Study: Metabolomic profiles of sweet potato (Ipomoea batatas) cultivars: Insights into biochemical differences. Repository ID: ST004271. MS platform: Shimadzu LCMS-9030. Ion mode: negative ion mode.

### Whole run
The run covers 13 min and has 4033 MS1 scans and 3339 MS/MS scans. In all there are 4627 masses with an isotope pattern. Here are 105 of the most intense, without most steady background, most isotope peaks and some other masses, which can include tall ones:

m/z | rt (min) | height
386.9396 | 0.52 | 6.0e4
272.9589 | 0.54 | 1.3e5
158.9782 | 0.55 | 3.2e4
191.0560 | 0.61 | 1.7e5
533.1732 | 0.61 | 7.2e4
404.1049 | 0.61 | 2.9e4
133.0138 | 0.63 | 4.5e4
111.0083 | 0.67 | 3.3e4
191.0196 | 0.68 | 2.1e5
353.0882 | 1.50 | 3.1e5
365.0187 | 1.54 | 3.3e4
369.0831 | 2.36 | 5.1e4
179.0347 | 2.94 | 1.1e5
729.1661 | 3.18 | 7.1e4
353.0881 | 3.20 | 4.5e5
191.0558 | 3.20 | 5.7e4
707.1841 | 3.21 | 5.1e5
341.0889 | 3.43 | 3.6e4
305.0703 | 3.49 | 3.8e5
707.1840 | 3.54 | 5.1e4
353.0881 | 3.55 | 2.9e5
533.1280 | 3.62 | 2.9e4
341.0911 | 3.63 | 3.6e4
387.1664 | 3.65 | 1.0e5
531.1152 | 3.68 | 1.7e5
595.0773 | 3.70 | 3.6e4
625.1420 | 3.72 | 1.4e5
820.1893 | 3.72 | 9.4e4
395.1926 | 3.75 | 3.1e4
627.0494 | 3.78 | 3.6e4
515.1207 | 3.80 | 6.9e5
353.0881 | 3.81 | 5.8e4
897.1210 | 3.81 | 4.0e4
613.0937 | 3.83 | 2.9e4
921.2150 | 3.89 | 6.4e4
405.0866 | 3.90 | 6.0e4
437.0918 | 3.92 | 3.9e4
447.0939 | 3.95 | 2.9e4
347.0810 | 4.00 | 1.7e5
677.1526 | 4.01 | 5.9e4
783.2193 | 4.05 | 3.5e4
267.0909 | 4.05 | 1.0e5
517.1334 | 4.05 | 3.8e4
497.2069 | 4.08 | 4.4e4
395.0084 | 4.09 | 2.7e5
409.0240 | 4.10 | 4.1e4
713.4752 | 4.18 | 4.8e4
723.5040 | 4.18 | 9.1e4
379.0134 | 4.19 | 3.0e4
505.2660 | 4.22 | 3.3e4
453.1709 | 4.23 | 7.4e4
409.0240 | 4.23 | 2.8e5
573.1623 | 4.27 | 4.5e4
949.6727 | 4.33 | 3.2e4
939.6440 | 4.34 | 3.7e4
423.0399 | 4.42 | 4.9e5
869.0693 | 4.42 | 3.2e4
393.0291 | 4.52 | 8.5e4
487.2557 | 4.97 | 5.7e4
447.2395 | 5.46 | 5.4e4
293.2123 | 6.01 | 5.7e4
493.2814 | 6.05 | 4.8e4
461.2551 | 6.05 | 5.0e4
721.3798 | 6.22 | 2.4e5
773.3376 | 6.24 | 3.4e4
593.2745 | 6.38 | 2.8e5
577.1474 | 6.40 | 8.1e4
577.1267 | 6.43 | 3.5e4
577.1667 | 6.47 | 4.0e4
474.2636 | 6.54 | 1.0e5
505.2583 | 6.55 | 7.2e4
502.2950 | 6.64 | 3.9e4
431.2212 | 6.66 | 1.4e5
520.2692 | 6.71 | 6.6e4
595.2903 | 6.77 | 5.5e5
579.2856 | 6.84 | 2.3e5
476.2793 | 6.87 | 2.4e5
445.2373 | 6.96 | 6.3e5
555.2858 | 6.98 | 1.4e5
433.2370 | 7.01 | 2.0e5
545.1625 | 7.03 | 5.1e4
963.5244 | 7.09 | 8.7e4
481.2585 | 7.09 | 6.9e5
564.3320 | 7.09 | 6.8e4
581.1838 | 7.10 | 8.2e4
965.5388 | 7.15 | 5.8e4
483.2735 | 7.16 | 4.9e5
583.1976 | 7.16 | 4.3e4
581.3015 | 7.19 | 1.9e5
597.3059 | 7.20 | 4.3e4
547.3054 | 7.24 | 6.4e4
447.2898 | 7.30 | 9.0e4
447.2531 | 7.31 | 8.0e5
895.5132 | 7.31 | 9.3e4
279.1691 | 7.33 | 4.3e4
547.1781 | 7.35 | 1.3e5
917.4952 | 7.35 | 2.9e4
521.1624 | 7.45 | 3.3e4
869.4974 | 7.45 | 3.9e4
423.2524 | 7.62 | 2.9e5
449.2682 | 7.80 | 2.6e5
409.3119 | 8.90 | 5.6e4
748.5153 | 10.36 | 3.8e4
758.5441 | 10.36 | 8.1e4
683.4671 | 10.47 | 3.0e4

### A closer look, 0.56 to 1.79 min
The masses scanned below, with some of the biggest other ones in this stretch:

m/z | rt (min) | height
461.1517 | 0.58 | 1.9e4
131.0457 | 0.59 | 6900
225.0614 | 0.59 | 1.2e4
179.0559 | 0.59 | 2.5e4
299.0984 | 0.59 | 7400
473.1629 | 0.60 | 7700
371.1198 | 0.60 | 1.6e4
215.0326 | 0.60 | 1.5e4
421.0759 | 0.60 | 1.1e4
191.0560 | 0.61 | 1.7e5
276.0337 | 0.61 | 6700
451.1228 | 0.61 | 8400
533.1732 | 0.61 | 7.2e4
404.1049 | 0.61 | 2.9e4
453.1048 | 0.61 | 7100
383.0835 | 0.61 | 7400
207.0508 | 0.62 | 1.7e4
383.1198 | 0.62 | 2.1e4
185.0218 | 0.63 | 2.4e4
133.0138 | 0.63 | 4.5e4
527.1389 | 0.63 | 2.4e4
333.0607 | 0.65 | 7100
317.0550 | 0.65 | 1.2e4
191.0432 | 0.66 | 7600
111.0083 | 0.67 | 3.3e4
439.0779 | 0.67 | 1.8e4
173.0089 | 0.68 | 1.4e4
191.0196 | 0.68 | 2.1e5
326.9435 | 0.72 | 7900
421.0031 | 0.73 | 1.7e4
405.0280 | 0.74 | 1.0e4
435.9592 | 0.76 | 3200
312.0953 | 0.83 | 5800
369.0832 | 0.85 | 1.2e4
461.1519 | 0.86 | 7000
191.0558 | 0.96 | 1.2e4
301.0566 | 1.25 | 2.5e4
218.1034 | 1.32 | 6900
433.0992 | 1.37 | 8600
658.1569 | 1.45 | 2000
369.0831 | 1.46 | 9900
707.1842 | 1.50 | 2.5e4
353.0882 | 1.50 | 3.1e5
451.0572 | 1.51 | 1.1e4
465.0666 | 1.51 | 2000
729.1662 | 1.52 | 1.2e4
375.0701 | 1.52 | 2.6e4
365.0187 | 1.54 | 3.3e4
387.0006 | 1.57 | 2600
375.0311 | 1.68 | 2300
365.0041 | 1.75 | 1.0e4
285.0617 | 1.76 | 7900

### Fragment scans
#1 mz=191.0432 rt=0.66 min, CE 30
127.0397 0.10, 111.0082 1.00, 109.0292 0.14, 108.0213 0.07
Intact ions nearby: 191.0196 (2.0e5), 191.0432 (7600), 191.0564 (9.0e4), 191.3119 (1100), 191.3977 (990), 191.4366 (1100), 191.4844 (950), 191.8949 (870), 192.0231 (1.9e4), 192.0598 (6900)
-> Small ions: 111.0082 C5H3O3-, 109.0292 C6H5O2-. The spectrum may be mixed.

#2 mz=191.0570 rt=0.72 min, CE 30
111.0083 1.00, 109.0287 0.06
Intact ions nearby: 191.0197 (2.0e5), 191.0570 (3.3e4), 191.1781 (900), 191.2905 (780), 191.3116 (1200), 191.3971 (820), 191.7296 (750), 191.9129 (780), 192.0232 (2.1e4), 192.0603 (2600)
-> [M-H]- of C7H12O6; best candidate, uncertain: Quinic acid, O=C(O)C1(O)CC(O)C(O)C(O)C1. The spectrum may be mixed.
Annotated peaks:
  111.0083 C5H3O3-
  109.0287 C6H5O2-
Possible structures for C7H12O6 [M-H]- (probability):
  0.56 Quinic acid, O=C(O)C1(O)CC(O)C(O)C(O)C1
  0.44 none of these

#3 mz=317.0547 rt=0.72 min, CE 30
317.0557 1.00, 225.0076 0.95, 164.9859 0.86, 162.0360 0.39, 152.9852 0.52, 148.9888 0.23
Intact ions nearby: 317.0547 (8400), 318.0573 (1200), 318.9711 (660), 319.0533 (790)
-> Ion C9H17O10S-, likely [M-H]- of C9H18O10S; structure open.
Annotated peaks:
  317.0557 C9H17O10S- precursor
  225.0076 C6H9O7S-
  164.9859 C4H5O5S-
Possible structures for C9H18O10S [M-H]- (probability):
  0.35 O=S(=O)(O)CC1OC(OCC(O)CO)C(O)C(O)C1O
  0.25 O=S(=O)(O)CC1OC(OC(CO)CO)C(O)C(O)C1O
  0.40 none of these

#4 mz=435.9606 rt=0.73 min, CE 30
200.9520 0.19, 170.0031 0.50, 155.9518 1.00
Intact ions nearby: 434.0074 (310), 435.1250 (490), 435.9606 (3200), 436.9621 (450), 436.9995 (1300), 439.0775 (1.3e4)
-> Reads as inorganic or metal-containing ion.

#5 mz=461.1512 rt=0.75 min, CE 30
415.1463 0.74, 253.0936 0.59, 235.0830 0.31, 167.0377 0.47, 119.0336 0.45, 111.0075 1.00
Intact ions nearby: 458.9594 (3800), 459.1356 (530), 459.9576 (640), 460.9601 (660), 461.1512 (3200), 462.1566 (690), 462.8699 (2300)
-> The ion is C16H29O15-. A better scan would help confirm this.

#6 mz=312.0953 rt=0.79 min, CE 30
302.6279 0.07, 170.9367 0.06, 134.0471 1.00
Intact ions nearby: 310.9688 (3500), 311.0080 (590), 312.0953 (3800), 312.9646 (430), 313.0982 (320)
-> Ion formula probably C11H14N5O6-. A better scan would help confirm this.
Annotated peaks:
  134.0471 C5H4N5-

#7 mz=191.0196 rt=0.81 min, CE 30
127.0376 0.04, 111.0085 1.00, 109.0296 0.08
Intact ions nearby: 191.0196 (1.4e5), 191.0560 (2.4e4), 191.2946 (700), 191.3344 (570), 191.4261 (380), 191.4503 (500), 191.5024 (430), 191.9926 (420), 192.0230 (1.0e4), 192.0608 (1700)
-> Tentatively Citric acid, O=C(O)CC(O)(CC(=O)O)C(=O)O or a related isomer (C6H8O7, [M-H]-).
Annotated peaks:
  111.0085 C5H3O3-
Possible structures for C6H8O7 [M-H]- (probability):
  0.48 Citric acid, O=C(O)CC(O)(CC(=O)O)C(=O)O
  0.06 Glucaro-1,4-lactone, O=C1OC(C(O)C(=O)O)C(O)C1O
  0.46 none of these

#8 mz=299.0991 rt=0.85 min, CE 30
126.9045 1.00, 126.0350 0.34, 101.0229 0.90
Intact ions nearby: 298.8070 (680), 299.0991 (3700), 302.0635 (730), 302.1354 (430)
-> Ion formula probably C10H19O10-. A better scan would help confirm this. Much of the strong signal is not assigned to this ion.

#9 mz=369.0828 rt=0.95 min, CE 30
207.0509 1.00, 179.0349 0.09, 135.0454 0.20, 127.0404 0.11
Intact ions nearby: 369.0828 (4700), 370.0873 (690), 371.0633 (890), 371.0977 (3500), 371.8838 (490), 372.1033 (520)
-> Ion C16H17O10-, likely [M-H]- of C16H18O10; structure open.
Annotated peaks:
  207.0509 C7H11O7-
  179.0349 C9H7O4-
  135.0454 C8H7O2-
  127.0404 C6H7O3-
Possible structures for C16H18O10 [M-H]- (probability):
  0.21 O=C(C=Cc1ccc(O)c(O)c1)OC1CC(O)(C(=O)O)C(O)C(O)C1O
  0.09 O=C(C=Cc1ccc(O)c(O)c1)OC1C(O)C(O)CC(O)(C(=O)O)C1O (in silico)
  0.70 none of these

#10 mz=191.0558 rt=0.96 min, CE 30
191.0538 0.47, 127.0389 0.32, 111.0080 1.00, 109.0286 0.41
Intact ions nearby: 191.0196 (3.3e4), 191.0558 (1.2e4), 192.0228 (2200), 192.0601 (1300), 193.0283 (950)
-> Ion C7H11O6-, likely [M-H]- of C7H12O6; structure open. A better scan would help confirm this. The spectrum may be mixed.
Annotated peaks:
  191.0538 C7H11O6- precursor
  111.0080 C5H3O3-
  109.0286 C6H5O2-
Possible structures for C7H12O6 [M-H]- (probability):
  0.44 Quinic acid, O=C(O)C1(O)CC(O)C(O)C(O)C1
  0.04 1,2,2,3-tetrahydroxycyclohexane-1-carboxylic acid, O=C(O)C1(O)CCCC(O)C1(O)O
  0.52 none of these

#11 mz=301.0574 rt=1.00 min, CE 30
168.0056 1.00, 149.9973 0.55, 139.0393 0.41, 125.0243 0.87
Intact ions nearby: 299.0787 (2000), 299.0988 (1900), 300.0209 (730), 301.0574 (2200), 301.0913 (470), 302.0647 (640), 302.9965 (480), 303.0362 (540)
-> Ion formula probably C12H13O9-. A better scan would help confirm this.
Annotated peaks:
  168.0056 C7H4O5-•
  139.0393 C7H7O3-
  125.0243 C6H5O3-

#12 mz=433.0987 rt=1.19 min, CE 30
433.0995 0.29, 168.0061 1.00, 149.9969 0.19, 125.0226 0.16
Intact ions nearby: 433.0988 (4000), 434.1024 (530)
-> Ion formula probably C17H21O13-.
Annotated peaks:
  433.0995 C17H21O13- precursor
  168.0061 C7H4O5-•

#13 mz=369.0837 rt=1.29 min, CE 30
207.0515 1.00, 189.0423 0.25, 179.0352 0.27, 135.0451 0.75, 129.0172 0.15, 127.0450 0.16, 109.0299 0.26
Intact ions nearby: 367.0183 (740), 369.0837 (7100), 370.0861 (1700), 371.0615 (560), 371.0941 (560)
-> Ion formula probably C16H17O10-.
Annotated peaks:
  207.0515 C7H11O7-
  179.0352 C9H7O4-
  135.0451 C8H7O2-
  109.0299 C6H5O2-

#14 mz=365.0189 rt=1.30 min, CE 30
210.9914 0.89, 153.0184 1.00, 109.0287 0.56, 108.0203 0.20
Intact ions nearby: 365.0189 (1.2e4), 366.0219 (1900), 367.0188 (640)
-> The ion is C12H13O11S-. A better scan would help confirm this.
Annotated peaks:
  210.9914 C5H7O7S-
  153.0184 C7H5O4-
  109.0287 C6H5O2-

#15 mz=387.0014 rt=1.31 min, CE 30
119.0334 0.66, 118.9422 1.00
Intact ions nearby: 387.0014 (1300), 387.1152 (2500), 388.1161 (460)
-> Ion formula probably C12H12NaO11S-. This ion alone may not settle the call. Much of the strong signal is not assigned to this ion. The spectrum may be mixed.

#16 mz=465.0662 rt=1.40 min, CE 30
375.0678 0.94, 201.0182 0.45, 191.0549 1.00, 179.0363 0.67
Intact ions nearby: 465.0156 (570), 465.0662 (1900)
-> Ion formula probably C18H16F3O11-. This ion alone may not settle the call.

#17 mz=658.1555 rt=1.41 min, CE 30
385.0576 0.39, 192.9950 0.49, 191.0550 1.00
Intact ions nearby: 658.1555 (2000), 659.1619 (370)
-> Ion formula probably C26H32N3O15S-.
Annotated peaks:
  385.0576 C19H13O9-
Possible structures for C26H33N3O15S [M-H]- (probability):
  0.10 NC(CCC(=O)NC(CSc1cc(C=CC(=O)OC2CC(O)(C(=O)O)CC(O)C2O)cc(O)c1O)C(=O)NCC(=O)O)C(=O)O (in silico)
  0.06 NC(CCC(=O)NC(CSc1c(C=CC(=O)OC2CC(O)(C(=O)O)CC(O)C2O)ccc(O)c1O)C(=O)NCC(=O)O)C(=O)O (in silico)
  0.84 none of these

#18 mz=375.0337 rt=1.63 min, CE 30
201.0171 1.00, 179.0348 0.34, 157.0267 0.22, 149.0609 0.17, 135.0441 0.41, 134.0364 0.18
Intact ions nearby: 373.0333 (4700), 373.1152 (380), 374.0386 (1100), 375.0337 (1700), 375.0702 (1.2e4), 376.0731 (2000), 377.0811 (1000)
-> Formula candidates: C11H12N4O9P- 0.08. The spectrum may be mixed.

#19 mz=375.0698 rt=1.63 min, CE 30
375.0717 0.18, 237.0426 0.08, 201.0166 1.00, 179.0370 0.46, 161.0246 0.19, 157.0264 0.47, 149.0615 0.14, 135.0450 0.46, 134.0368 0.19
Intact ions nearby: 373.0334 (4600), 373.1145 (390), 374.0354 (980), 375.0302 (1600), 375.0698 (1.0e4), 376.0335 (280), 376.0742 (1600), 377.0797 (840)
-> Likely Chlorogenic Acid, O=C(C=Cc1ccc(O)c(O)c1)OC1CC(O)(C(=O)O)CC(O)C1O or a close isomer (C16H18O9, [M+Na-2H]-). Class: Cinnamic acids and derivatives. This ion alone may not settle the call.
Annotated peaks:
  375.0717 C16H16NaO9- precursor
  201.0166 C9H6NaO4-
  161.0246 C9H5O3-
  157.0264 C8H6NaO2-
  149.0615 C9H9O2-
  135.0450 C8H7O2-
  134.0368 C8H6O2-•

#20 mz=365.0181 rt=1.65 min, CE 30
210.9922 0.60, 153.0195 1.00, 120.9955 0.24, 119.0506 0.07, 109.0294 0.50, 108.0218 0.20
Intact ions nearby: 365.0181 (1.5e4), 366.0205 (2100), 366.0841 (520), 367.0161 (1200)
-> The ion is C12H13O11S-. A better scan would help confirm this.
Annotated peaks:
  210.9922 C5H7O7S-
  153.0195 C7H5O4-
  120.9955 C3H5O3S-
  119.0506 C8H7O-
  109.0294 C6H5O2-
  108.0218 C6H4O2-•

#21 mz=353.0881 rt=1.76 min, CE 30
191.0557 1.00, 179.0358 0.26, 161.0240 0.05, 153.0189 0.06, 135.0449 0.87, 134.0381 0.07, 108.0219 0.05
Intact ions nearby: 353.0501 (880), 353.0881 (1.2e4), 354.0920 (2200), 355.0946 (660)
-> Appears at about the same time as scan 19, and together they fit one molecule, C16H18O9, as [M+Na-2H]- there and [M-H]- here. [M-H]- of C16H18O9, probably Chlorogenic Acid, O=C(C=Cc1ccc(O)c(O)c1)OC1CC(O)(C(=O)O)CC(O)C1O. Class: Cinnamic acids and derivatives.
Annotated peaks:
  191.0557 C7H11O6- quinate
  179.0358 C9H7O4- caffeate
  161.0240 C9H5O3-
  153.0189 C7H5O4-
  135.0449 C8H7O2-
Possible structures for C16H18O9 [M-H]- (probability):
  0.86 Chlorogenic Acid, O=C(C=Cc1ccc(O)c(O)c1)OC1CC(O)(C(=O)O)CC(O)C1O
  0.04 Cryptochlorogenic acid, O=C(C=Cc1ccc(O)c(O)c1)OC1C(O)CC(O)(C(=O)O)CC1O
  0.10 none of these

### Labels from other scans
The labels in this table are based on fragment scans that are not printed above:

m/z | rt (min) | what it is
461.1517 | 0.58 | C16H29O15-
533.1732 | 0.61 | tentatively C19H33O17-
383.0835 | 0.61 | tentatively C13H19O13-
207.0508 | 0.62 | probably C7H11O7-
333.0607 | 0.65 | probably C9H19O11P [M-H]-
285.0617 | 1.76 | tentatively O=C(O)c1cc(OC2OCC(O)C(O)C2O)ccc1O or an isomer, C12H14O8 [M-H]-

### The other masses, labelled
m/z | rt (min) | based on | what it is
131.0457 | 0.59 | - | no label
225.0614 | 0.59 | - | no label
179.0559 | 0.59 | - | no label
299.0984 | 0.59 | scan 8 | tentatively C10H19O10- (the spectrum may be mixed)
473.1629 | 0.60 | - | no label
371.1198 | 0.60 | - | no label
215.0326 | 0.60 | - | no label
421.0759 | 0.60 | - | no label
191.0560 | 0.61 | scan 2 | tentatively Quinic acid, C7H12O6 [M-H]- (the spectrum may be mixed)
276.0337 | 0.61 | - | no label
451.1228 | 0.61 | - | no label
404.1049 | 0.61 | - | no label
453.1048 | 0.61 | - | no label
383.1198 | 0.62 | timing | probably [2M-H]- of the molecule that gives 191.0560 (tentatively Quinic acid)
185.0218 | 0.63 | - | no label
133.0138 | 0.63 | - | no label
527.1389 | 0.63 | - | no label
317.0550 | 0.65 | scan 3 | probably C9H18O10S [M-H]-
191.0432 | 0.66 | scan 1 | no label
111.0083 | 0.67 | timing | probably an in-source fragment of the molecule that gives 191.0196 (tentatively Citric acid or an isomer)
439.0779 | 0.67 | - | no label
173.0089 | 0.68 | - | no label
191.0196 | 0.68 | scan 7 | tentatively Citric acid or an isomer, C6H8O7 [M-H]-
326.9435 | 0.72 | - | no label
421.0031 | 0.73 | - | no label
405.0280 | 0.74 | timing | probably [2M+Na-2H]- of the molecule that gives 191.0196 (tentatively Citric acid or an isomer)
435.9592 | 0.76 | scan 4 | probably an inorganic or metal-containing ion
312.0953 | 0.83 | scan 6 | tentatively C11H14N5O6-
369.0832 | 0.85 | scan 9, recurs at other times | probably C16H18O10 [M-H]- (perhaps background, or a peak's tail)
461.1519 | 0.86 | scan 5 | probably C16H29O15-
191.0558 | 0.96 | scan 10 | probably C7H12O6 [M-H]- (the spectrum may be mixed)
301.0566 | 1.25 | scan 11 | tentatively C12H13O9-
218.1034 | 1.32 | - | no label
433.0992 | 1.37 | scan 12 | tentatively C17H21O13-
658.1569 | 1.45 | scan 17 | tentatively C26H32N3O15S-
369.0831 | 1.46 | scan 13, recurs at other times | tentatively C16H17O10- (perhaps background, or a peak's tail)
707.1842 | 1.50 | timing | probably [2M-H]- of the molecule that gives 353.0882 (likely Chlorogenic Acid)
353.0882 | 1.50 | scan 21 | likely Chlorogenic Acid, C16H18O9 [M-H]-
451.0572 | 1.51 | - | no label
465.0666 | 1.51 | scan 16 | tentatively C18H16F3O11-
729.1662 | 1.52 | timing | probably [2M+Na-2H]- of the molecule that gives 353.0882 (likely Chlorogenic Acid)
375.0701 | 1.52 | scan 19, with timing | probably [M+Na-2H]- of the molecule that gives 353.0882 (likely Chlorogenic Acid)
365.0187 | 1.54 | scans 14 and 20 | probably C12H13O11S-
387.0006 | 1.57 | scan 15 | tentatively C12H12NaO11S- (the spectrum may be mixed)
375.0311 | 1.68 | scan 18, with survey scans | probably an isotope peak of 373.0336
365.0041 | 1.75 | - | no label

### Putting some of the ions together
- At 0.61 min, 2 masses probably come from one molecule, tentatively Quinic acid (C7H12O6): 191.0560 [M-H]- and 383.1198 [2M-H]-.
- At 0.68 min, 3 masses probably come from one molecule, tentatively Citric acid or an isomer (C6H8O7): 191.0196 [M-H]-, 405.0280 [2M+Na-2H]- and 111.0083 fragment.
- At 1.50 min, 4 masses probably come from one molecule, likely Chlorogenic Acid (C16H18O9): 353.0882 [M-H]-, 375.0701 [M+Na-2H]-, 707.1842 [2M-H]- and 729.1662 [2M+Na-2H]-.